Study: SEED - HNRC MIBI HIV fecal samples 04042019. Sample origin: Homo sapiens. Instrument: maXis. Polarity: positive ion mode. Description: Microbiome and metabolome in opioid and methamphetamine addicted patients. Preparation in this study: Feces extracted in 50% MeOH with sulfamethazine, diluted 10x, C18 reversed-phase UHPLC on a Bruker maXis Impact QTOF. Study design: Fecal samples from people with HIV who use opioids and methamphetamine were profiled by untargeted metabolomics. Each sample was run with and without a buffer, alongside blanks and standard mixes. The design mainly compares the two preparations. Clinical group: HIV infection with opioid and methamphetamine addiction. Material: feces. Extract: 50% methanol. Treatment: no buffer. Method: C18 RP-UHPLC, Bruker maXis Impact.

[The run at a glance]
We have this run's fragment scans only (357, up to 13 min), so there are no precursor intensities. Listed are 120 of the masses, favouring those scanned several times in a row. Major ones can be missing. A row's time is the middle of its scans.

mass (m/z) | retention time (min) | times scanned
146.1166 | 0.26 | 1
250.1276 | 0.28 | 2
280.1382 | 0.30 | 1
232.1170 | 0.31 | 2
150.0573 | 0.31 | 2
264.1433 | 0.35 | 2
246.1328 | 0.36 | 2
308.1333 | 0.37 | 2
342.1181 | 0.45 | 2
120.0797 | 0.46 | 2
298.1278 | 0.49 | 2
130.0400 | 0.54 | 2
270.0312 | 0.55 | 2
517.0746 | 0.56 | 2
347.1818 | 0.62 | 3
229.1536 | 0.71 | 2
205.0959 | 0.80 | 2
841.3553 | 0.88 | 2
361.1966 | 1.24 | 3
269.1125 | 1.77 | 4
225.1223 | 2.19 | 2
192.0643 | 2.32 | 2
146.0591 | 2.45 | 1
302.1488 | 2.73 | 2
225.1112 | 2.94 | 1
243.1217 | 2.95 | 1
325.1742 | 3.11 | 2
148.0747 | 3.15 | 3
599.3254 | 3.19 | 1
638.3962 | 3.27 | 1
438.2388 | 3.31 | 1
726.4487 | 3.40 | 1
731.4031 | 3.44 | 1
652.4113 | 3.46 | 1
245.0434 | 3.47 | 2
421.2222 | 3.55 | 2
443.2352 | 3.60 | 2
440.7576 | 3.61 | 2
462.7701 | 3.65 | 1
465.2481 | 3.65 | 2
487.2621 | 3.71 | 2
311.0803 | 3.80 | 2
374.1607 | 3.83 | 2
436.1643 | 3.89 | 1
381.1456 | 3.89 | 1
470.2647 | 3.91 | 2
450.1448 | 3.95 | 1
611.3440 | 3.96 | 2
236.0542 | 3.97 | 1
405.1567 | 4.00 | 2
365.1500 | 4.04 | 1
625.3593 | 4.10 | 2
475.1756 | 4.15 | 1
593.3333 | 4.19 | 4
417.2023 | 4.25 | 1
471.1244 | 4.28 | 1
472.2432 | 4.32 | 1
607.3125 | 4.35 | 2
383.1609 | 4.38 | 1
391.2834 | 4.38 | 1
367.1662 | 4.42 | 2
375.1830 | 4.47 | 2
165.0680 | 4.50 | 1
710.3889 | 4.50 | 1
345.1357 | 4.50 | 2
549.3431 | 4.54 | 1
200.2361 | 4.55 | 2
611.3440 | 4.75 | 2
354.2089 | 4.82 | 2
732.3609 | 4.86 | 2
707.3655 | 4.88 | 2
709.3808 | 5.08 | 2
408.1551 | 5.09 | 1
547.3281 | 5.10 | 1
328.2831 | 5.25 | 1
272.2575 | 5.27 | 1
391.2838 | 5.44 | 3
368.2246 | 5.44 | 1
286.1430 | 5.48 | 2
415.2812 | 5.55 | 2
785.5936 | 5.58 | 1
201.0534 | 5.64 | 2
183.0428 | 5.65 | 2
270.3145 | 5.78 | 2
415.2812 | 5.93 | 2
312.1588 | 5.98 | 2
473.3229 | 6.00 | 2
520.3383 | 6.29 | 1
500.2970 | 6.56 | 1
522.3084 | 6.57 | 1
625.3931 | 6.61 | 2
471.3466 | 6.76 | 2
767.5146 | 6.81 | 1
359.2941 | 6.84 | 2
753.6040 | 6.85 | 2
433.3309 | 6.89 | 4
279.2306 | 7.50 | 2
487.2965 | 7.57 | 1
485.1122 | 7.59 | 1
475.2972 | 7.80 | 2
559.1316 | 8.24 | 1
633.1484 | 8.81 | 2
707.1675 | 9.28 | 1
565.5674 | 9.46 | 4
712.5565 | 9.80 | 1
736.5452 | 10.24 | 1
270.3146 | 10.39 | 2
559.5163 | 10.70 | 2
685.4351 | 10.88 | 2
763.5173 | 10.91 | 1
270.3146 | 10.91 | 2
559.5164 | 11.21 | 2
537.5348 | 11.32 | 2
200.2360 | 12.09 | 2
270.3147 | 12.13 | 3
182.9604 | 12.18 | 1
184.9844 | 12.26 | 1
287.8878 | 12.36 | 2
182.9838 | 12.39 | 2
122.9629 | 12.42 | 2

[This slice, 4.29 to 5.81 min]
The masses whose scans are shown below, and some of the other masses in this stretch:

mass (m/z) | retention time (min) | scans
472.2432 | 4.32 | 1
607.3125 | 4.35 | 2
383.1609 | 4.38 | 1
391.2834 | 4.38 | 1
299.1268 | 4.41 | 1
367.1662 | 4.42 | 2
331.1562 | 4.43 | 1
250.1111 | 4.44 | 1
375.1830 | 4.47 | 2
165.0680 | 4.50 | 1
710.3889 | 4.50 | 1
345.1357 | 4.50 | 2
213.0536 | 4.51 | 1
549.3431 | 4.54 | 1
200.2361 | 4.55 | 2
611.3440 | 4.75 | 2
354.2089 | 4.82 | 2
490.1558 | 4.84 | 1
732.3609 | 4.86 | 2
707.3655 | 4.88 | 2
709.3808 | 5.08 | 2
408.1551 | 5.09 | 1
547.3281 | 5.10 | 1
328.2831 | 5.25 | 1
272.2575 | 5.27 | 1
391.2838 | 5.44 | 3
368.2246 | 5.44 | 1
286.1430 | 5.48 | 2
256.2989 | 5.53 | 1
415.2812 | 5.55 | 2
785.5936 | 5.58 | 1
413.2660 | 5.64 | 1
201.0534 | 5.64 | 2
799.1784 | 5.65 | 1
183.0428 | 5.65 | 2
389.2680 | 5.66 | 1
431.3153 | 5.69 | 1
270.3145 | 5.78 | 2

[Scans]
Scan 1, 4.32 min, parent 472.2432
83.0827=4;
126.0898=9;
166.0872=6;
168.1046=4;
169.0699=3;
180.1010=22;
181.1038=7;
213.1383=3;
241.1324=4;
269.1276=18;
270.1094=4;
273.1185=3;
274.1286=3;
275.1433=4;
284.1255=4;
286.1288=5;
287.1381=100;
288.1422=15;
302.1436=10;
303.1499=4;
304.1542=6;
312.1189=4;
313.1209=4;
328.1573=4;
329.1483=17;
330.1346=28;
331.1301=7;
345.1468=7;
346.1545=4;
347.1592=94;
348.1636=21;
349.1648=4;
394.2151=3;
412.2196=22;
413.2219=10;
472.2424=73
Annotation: Ion C25H34N3O6+, likely [M+H]+ of C25H33N3O6; structure open. Confidence 0.90. Likely class: Tetrapyrroles and derivatives.
Peak formulas, by exact mass:
  472.2424 C25H34N3O6+ (precursor)
  412.2196 C23H30N3O4+ (loss of C2H4O2)
  347.1592 C18H23N2O5+
  345.1468 C23H21O3+
  331.1301 C22H19O3+
  329.1483 C18H21N2O4+
  287.1381 C16H19N2O3+
  270.1094 C16H16NO3+
  269.1276 C16H17N2O2+
  180.1010 C10H14NO2+
  126.0898 C7H12NO+

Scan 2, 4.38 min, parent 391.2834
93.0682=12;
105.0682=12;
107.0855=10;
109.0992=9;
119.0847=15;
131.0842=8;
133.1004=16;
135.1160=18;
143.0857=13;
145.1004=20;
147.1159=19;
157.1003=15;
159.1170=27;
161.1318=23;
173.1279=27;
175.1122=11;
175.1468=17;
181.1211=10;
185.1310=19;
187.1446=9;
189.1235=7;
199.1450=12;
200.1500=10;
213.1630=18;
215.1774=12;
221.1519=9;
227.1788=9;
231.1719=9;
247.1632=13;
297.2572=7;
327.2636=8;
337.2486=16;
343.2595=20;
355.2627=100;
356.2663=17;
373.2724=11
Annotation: Ion C24H39O4+, likely [M+H]+ of C24H38O4; structure open. Confidence 0.78.
Chance of each structure:
  CC(CCC(=O)O)C1CCC2C3CC(=O)C4CC(O)CCC4(C)C3CCC12C as [M+H]+ (16%)
  3beta,7beta-Dihydroxychol-5-en-24-oic Acid, CC(CCC(=O)O)C1CCC2C3C(O)C=C4CC(O)CCC4(C)C3CCC12C as [M+H]+ (6%)
  Muricholic acid, CC(CCC(=O)O)C1CCC2C3C(O)C(O)C4CC(O)CCC4(C)C3CCC12C as [M+H-H2O]+ (4%)
  12alpha-hydroxy-3-oxo-5beta-cholan-24-oate, CC(CCC(=O)O)C1CCC2C3CCC4CC(=O)CCC4(C)C3CC(O)C12C as [M+H]+ (4%)
  none of these (70%)
Peak formulas, by exact mass:
  373.2724 C24H37O3+ (loss of H2O)
  343.2595 C23H35O2+ (loss of CH4O2)
  337.2486 C24H33O+ (loss of 3 H2O)
  231.1719 C16H23O+
  227.1788 C17H23+
  221.1519 C14H21O2+
  215.1774 C16H23+
  213.1630 C16H21+
  185.1310 C14H17+
  181.1211 C11H17O2+
  175.1468 C13H19+
  161.1318 C12H17+
  157.1003 C12H13+
  147.1159 C11H15+
  145.1004 C11H13+
  135.1160 C10H15+
  133.1004 C10H13+
  131.0842 C10H11+
  119.0847 C9H11+
  107.0855 C8H11+
  105.0682 C8H9+
  93.0682 C7H9+

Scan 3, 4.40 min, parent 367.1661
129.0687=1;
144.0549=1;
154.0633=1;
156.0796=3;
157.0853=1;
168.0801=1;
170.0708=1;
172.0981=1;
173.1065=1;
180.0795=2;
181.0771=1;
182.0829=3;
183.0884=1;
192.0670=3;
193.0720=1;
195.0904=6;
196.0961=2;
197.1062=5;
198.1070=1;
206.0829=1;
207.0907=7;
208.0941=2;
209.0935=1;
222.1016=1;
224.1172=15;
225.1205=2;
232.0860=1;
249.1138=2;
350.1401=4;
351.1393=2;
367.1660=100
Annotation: Level 3: C22H18N6 | [M+H]+ | Rilpivirine or isomer | Cc1cc(C=CC#N)cc(C)c1Nc1ccnc(Nc2ccc(C#N)cc2)n1. Belongs to Benzene and substituted derivatives.
Peak formulas, by exact mass:
  367.1660 C22H19N6+ (precursor)
  232.0860 C15H10N3+
  224.1172 C14H14N3+
  222.1016 C14H12N3+
  207.0907 C14H11N2+
  197.1062 C13H13N2+
  195.0904 C13H11N2+
  192.0670 C13H8N2+•
  182.0829 C12H10N2+•
  180.0795 C13H10N+
  173.1065 C11H13N2+
  170.0708 C10H8N3+
  168.0801 C12H10N+
  156.0796 C11H10N+
  154.0633 C11H8N+
  144.0549 C8H6N3+
  129.0687 C10H9+

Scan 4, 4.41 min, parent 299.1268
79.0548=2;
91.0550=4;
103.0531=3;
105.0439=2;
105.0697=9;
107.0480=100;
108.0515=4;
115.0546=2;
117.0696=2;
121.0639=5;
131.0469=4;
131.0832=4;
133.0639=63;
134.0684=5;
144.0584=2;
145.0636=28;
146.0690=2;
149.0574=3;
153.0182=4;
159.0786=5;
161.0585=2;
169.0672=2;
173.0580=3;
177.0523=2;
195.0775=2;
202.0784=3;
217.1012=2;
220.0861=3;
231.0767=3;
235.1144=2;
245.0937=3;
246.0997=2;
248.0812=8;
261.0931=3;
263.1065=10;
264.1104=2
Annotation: Likely Enterolactone, O=C1OCC(Cc2cccc(O)c2)C1Cc1cccc(O)c1 (C18H18O4, [M+H]+). Confidence 0.87. Likely class: Furanoid lignans.
Chance of each structure for C18H18O4 [M+H]+:
  Enterolactone, O=C1OCC(Cc2cccc(O)c2)C1Cc1cccc(O)c1 (87%)
  none of these (13%)
Peak formulas, by exact mass:
  159.0786 C11H11O+
  145.0636 C10H9O+
  133.0639 C9H9O+
  121.0639 C8H9O+
  107.0480 C7H7O+ (piece *Cc1cccc(O)c1)
  105.0697 C8H9+

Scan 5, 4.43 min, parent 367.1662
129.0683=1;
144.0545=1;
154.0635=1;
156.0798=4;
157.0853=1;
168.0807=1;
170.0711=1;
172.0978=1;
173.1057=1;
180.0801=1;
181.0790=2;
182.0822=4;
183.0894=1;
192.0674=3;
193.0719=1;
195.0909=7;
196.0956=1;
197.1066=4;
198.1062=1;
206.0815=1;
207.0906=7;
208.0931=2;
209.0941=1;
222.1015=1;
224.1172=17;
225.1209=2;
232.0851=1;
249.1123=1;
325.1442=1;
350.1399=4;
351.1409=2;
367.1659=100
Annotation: C22H18N6, [M+H]+: Rilpivirine or an isomer (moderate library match). Cc1cc(C=CC#N)cc(C)c1Nc1ccnc(Nc2ccc(C#N)cc2)n1. Belongs to Benzenoids > Benzene and substituted derivatives.
Peak formulas, by exact mass:
  367.1659 C22H19N6+ (precursor)
  249.1123 C15H13N4+
  232.0851 C15H10N3+
  224.1172 C14H14N3+
  222.1015 C14H12N3+
  207.0906 C14H11N2+
  197.1066 C13H13N2+
  195.0909 C13H11N2+
  192.0674 C13H8N2+•
  183.0894 C12H11N2+
  182.0822 C12H10N2+•
  180.0801 C13H10N+
  173.1057 C11H13N2+
  156.0798 C11H10N+
  154.0635 C11H8N+
  144.0545 C8H6N3+
  129.0683 C10H9+

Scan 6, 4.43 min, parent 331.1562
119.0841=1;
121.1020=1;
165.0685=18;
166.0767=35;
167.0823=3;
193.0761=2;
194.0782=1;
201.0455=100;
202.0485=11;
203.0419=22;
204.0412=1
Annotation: Likely 2-[4-[(4-chlorophenyl)-phenylmethyl]piperazin-1-yl]ethanol, OCCN1CCN(C(c2ccccc2)c2ccc(Cl)cc2)CC1 (C19H23ClN2O, [M+H]+). Confidence 0.74. Likely class: Benzene and substituted derivatives.
Chance of each structure for C19H23ClN2O [M+H]+:
  2-[4-[(4-chlorophenyl)-phenylmethyl]piperazin-1-yl]ethanol, OCCN1CCN(C(c2ccccc2)c2ccc(Cl)cc2)CC1 (74%)
  none of these (26%)
Peak formulas, by exact mass:
  201.0455 C13H10Cl+ (piece *C(c1ccccc1)c1ccc(Cl)cc1)
  166.0767 C13H10+•
  165.0685 C13H9+

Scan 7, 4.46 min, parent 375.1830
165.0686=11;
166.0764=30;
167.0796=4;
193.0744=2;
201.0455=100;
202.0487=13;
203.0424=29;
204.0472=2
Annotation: Level 2: Hydroxyzine | C21H27ClN2O2 | [M+H]+ | OCCOCCN1CCN(C(c2ccccc2)c2ccc(Cl)cc2)CC1. Compound class: Benzenoids / Benzene and substituted derivatives.
Peak formulas, by exact mass:
  201.0455 C13H10Cl+ (piece *C(c1ccccc1)c1ccc(Cl)cc1)
  193.0744 C13H9N2+
  166.0764 C13H10+•
  165.0686 C13H9+

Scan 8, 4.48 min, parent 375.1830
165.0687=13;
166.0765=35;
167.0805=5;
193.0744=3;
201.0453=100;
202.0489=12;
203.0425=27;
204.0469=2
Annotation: [M+H]+, C21H27ClN2O2, OCCOCCN1CCN(C(c2ccccc2)c2ccc(Cl)cc2)CC1, Hydroxyzine [level 2].
Peak formulas, by exact mass:
  201.0453 C13H10Cl+ (piece *C(c1ccccc1)c1ccc(Cl)cc1)
  193.0744 C13H9N2+
  166.0765 C13H10+•
  165.0687 C13H9+

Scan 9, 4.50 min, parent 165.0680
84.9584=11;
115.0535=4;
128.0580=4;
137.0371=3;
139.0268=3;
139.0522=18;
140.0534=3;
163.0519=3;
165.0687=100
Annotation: Precursor loses C2H4 to 137.0371. Low-mass fragments fit 115.0535 C9H7+. No confident formula. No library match.

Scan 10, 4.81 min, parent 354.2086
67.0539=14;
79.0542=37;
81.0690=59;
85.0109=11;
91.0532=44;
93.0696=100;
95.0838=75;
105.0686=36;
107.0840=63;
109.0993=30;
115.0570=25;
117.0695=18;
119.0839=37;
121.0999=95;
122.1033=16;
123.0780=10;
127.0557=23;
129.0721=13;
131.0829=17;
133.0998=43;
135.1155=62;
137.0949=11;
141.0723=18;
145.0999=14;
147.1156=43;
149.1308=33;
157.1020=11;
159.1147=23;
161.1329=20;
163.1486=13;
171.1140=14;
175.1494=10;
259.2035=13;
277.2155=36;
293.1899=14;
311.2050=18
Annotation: Best ion formula, uncertain: C19H32NO3S+. Confidence 0.70.
Peak formulas, by exact mass:
  293.1899 C18H29OS+ (loss of CH3NO2)
  277.2155 C18H29O2+ (loss of CH3NOS)
  259.2035 C18H27O+ (loss of CH5NO2S)
  175.1494 C10H23S+
  159.1147 C12H15+
  149.1308 C11H17+
  147.1156 C11H15+
  145.0999 C11H13+
  141.0723 C8H13S+
  137.0949 C9H13O+
  135.1155 C10H15+
  133.0998 C10H13+
  129.0721 C7H13S+
  127.0557 C7H11S+
  121.0999 C9H13+
  119.0839 C9H11+
  117.0695 C9H9+
  115.0570 C6H11S+
  109.0993 C8H13+
  107.0840 C8H11+
  105.0686 C8H9+
  93.0696 C7H9+
  91.0532 C7H7+
  85.0109 C4H5S+
  81.0690 C6H9+
  79.0542 C6H7+
  67.0539 C5H7+

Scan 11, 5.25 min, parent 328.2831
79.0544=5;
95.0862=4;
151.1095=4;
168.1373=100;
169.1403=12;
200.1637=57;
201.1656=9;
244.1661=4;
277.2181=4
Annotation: The ion is C19H38NO3+. Confidence 0.98.
Peak formulas, by exact mass:
  200.1637 C11H22NO2+
  168.1373 C10H18NO+
  79.0544 C6H7+

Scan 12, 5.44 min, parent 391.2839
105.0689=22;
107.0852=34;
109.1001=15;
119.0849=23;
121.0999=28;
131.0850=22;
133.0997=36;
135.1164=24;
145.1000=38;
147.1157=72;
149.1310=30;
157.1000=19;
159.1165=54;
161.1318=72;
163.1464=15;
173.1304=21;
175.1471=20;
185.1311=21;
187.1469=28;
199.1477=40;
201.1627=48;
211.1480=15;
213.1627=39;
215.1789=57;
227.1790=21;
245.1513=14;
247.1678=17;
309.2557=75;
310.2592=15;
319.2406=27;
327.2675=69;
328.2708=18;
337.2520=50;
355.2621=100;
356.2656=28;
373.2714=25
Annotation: C24H38O4, seen as [M+H]+. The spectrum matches 12-Ketolithocholic acid, CC(CCC(=O)O)C1CCC2C3CCC4CC(O)CCC4(C)C3CC(=O)C12C (MSI level 2).
Peak formulas, by exact mass:
  373.2714 C24H37O3+ (loss of H2O)
  355.2621 C24H35O2+ (loss of 2 H2O)
  327.2675 C23H35O+ (loss of CH2O2 + H2O)
  319.2406 C24H31+
  309.2557 C23H33+
  247.1678 C16H23O2+
  245.1513 C16H21O2+
  227.1790 C17H23+
  215.1789 C16H23+
  213.1627 C16H21+
  201.1627 C15H21+
  199.1477 C15H19+
  187.1469 C14H19+
  185.1311 C14H17+
  175.1471 C13H19+
  173.1304 C13H17+
  163.1464 C12H19+
  161.1318 C12H17+
  159.1165 C12H15+
  157.1000 C12H13+
  149.1310 C11H17+
  147.1157 C11H15+
  145.1000 C11H13+
  135.1164 C10H15+
  133.0997 C10H13+
  131.0850 C10H11+
  121.0999 C9H13+
  119.0849 C9H11+
  109.1001 C8H13+
  107.0852 C8H11+
  105.0689 C8H9+

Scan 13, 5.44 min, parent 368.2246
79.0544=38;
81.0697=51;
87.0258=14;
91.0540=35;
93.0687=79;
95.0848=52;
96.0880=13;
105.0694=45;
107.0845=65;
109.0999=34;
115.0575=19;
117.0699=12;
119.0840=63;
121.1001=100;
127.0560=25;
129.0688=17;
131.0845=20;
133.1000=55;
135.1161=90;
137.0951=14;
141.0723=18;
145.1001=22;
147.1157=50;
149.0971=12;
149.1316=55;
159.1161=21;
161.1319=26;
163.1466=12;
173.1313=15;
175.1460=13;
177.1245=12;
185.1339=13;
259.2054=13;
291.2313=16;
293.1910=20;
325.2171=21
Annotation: The ion is C20H34NO3S+. Confidence 0.99.
Peak formulas, by exact mass:
  325.2171 C19H33O2S+ (loss of HNCO)
  293.1910 C18H29OS+ (loss of C2H5NO2)
  291.2313 C19H31O2+ (loss of CH3NOS)
  185.1339 C11H21S+
  175.1460 C13H19+
  173.1313 C13H17+
  163.1466 C12H19+
  161.1319 C12H17+
  159.1161 C12H15+
  149.1316 C11H17+
  147.1157 C11H15+
  145.1001 C11H13+
  141.0723 C8H13S+
  137.0951 C9H13O+
  135.1161 C10H15+
  133.1000 C10H13+
  131.0845 C10H11+
  129.0688 C10H9+
  127.0560 C7H11S+
  121.1001 C9H13+
  119.0840 C9H11+
  117.0699 C9H9+
  115.0575 C6H11S+
  109.0999 C8H13+
  107.0845 C8H11+
  105.0694 C8H9+
  95.0848 C7H11+
  93.0687 C7H9+
  91.0540 C7H7+
  87.0258 C4H7S+
  81.0697 C6H9+
  79.0544 C6H7+

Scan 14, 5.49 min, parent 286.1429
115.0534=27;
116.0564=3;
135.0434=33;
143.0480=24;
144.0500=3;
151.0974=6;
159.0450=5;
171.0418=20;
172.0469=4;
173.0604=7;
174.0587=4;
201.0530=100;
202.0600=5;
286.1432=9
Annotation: Piperine, C17H19NO3, [M+H]+, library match (level 2). SMILES O=C(C=CC=Cc1ccc2c(c1)OCO2)N1CCCCC1. (Alkaloids and derivatives).
Peak formulas, by exact mass:
  286.1432 C17H20NO3+ (precursor)
  201.0530 C12H9O3+ (piece *C(=O)C=CC=Cc1ccc2c(c1)OCO2)
  171.0418 C11H7O2+
  143.0480 C10H7O+
  135.0434 C8H7O2+
  115.0534 C9H7+

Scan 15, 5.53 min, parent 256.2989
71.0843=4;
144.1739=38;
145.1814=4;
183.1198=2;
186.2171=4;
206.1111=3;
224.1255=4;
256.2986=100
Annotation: The ion is C17H38N+. Confidence 1.00. Likely class: Organonitrogen compounds.
Peak formulas, by exact mass:
  256.2986 C17H38N+ (precursor)
  144.1739 C9H22N+
  71.0843 C5H11+

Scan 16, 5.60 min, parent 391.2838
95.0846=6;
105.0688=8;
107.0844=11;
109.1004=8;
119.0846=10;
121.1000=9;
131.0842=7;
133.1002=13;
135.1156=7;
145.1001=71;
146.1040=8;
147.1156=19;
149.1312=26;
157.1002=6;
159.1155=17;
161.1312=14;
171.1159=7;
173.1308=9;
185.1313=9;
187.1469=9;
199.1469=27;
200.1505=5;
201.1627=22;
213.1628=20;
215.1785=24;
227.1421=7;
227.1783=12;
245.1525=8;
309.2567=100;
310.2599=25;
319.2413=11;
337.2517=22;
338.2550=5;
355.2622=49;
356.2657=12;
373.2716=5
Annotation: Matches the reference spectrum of 12-Ketolithocholic acid. Formula C24H38O4, ion [M+H]+, structure CC(CCC(=O)O)C1CCC2C3CCC4CC(O)CCC4(C)C3CC(=O)C12C. Compound class: Steroids and steroid derivatives.
Peak formulas, by exact mass:
  373.2716 C24H37O3+ (loss of H2O)
  355.2622 C24H35O2+ (loss of 2 H2O)
  337.2517 C24H33O+ (loss of 3 H2O)
  319.2413 C24H31+
  309.2567 C23H33+
  245.1525 C16H21O2+
  227.1783 C17H23+
  215.1785 C16H23+
  213.1628 C16H21+
  201.1627 C15H21+
  199.1469 C15H19+
  187.1469 C14H19+
  185.1313 C14H17+
  173.1308 C13H17+
  171.1159 C13H15+
  161.1312 C12H17+
  159.1155 C12H15+
  157.1002 C12H13+
  149.1312 C11H17+
  147.1156 C11H15+
  145.1001 C11H13+
  135.1156 C10H15+
  133.1002 C10H13+
  131.0842 C10H11+
  121.1000 C9H13+
  119.0846 C9H11+
  109.1004 C8H13+
  107.0844 C8H11+
  105.0688 C8H9+
  95.0846 C7H11+

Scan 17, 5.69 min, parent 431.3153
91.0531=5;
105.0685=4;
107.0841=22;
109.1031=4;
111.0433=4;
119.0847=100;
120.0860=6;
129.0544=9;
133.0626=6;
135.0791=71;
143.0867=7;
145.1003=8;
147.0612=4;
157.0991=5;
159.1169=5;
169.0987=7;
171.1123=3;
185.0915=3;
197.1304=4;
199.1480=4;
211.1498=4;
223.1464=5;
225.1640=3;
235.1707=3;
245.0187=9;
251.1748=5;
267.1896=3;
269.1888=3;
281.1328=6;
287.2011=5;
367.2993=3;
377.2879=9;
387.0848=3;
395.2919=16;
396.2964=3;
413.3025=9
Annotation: The ion is C27H43O4+. Confidence 0.99.
Peak formulas, by exact mass:
  413.3025 C27H41O3+ (loss of H2O)
  395.2919 C27H39O2+ (loss of 2 H2O)
  223.1464 C17H19+
  157.0991 C12H13+
  145.1003 C11H13+
  135.0791 C9H11O+
  129.0544 C6H9O3+
  119.0847 C9H11+
  107.0841 C8H11+
  105.0685 C8H9+
  91.0531 C7H7+

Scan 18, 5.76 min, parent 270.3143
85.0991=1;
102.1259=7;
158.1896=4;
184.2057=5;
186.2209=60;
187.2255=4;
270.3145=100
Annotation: The ion is C18H40N+. Confidence 1.00. Likely class: Organonitrogen compounds.
Peak formulas, by exact mass:
  270.3145 C18H40N+ (precursor)
  186.2209 C12H28N+ (loss of C6H12)
  158.1896 C10H24N+
  102.1259 C6H16N+

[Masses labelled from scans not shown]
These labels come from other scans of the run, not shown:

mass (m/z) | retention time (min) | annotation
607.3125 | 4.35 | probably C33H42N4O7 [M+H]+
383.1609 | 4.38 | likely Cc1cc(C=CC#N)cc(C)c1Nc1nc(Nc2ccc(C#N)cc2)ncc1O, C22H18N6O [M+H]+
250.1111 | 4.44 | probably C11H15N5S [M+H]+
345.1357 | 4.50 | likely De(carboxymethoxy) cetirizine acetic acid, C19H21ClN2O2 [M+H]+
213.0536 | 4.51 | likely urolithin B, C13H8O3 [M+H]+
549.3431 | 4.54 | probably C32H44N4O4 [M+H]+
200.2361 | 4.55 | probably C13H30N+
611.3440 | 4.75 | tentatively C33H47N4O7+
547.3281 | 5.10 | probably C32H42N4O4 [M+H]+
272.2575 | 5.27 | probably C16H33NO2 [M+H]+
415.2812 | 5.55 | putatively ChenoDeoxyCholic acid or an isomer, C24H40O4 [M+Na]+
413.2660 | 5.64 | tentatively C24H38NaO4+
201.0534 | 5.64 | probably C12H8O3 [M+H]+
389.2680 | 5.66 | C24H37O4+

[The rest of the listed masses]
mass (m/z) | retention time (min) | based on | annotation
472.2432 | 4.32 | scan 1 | probably C25H33N3O6 [M+H]+
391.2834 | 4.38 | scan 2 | probably C24H38O4 [M+H]+
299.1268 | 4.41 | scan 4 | likely Enterolactone, C18H18O4 [M+H]+
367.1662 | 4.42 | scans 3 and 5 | tentatively Rilpivirine or an isomer, C22H18N6 [M+H]+
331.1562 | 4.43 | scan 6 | likely 2-[4-[(4-chlorophenyl)-phenylmethyl]piperazin-1-yl]ethanol, C19H23ClN2O [M+H]+
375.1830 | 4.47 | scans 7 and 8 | putatively Hydroxyzine, C21H27ClN2O2 [M+H]+
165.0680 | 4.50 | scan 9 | no label
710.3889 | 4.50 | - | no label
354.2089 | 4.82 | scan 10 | tentatively C19H32NO3S+
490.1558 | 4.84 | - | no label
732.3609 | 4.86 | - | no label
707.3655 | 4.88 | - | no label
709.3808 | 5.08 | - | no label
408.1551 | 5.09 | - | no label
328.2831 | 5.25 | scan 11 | C19H38NO3+
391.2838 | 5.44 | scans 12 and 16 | putatively 12-Ketolithocholic acid, C24H38O4 [M+H]+
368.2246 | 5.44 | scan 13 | C20H34NO3S+
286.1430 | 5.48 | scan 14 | putatively Piperine, C17H19NO3 [M+H]+
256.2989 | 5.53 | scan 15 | C17H38N+
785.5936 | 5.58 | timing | probably [2M+H]+ of the molecule that gives 415.2812 (putatively ChenoDeoxyCholic acid or an isomer)
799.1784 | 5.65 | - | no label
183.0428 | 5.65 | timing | probably [M+H-H2O]+ of the molecule that gives 201.0534 (C12H8O3)
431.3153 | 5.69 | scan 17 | C27H43O4+
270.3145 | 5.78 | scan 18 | C18H40N+

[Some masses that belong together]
- At 5.55 min, 2 masses probably come from one molecule, putatively ChenoDeoxyCholic acid or an isomer (C24H40O4): 415.2812 [M+Na]+ and 785.5936 [2M+H]+.
- At 5.64 min, 2 masses probably come from one molecule, C12H8O3: 201.0534 [M+H]+ and 183.0428 [M+H-H2O]+.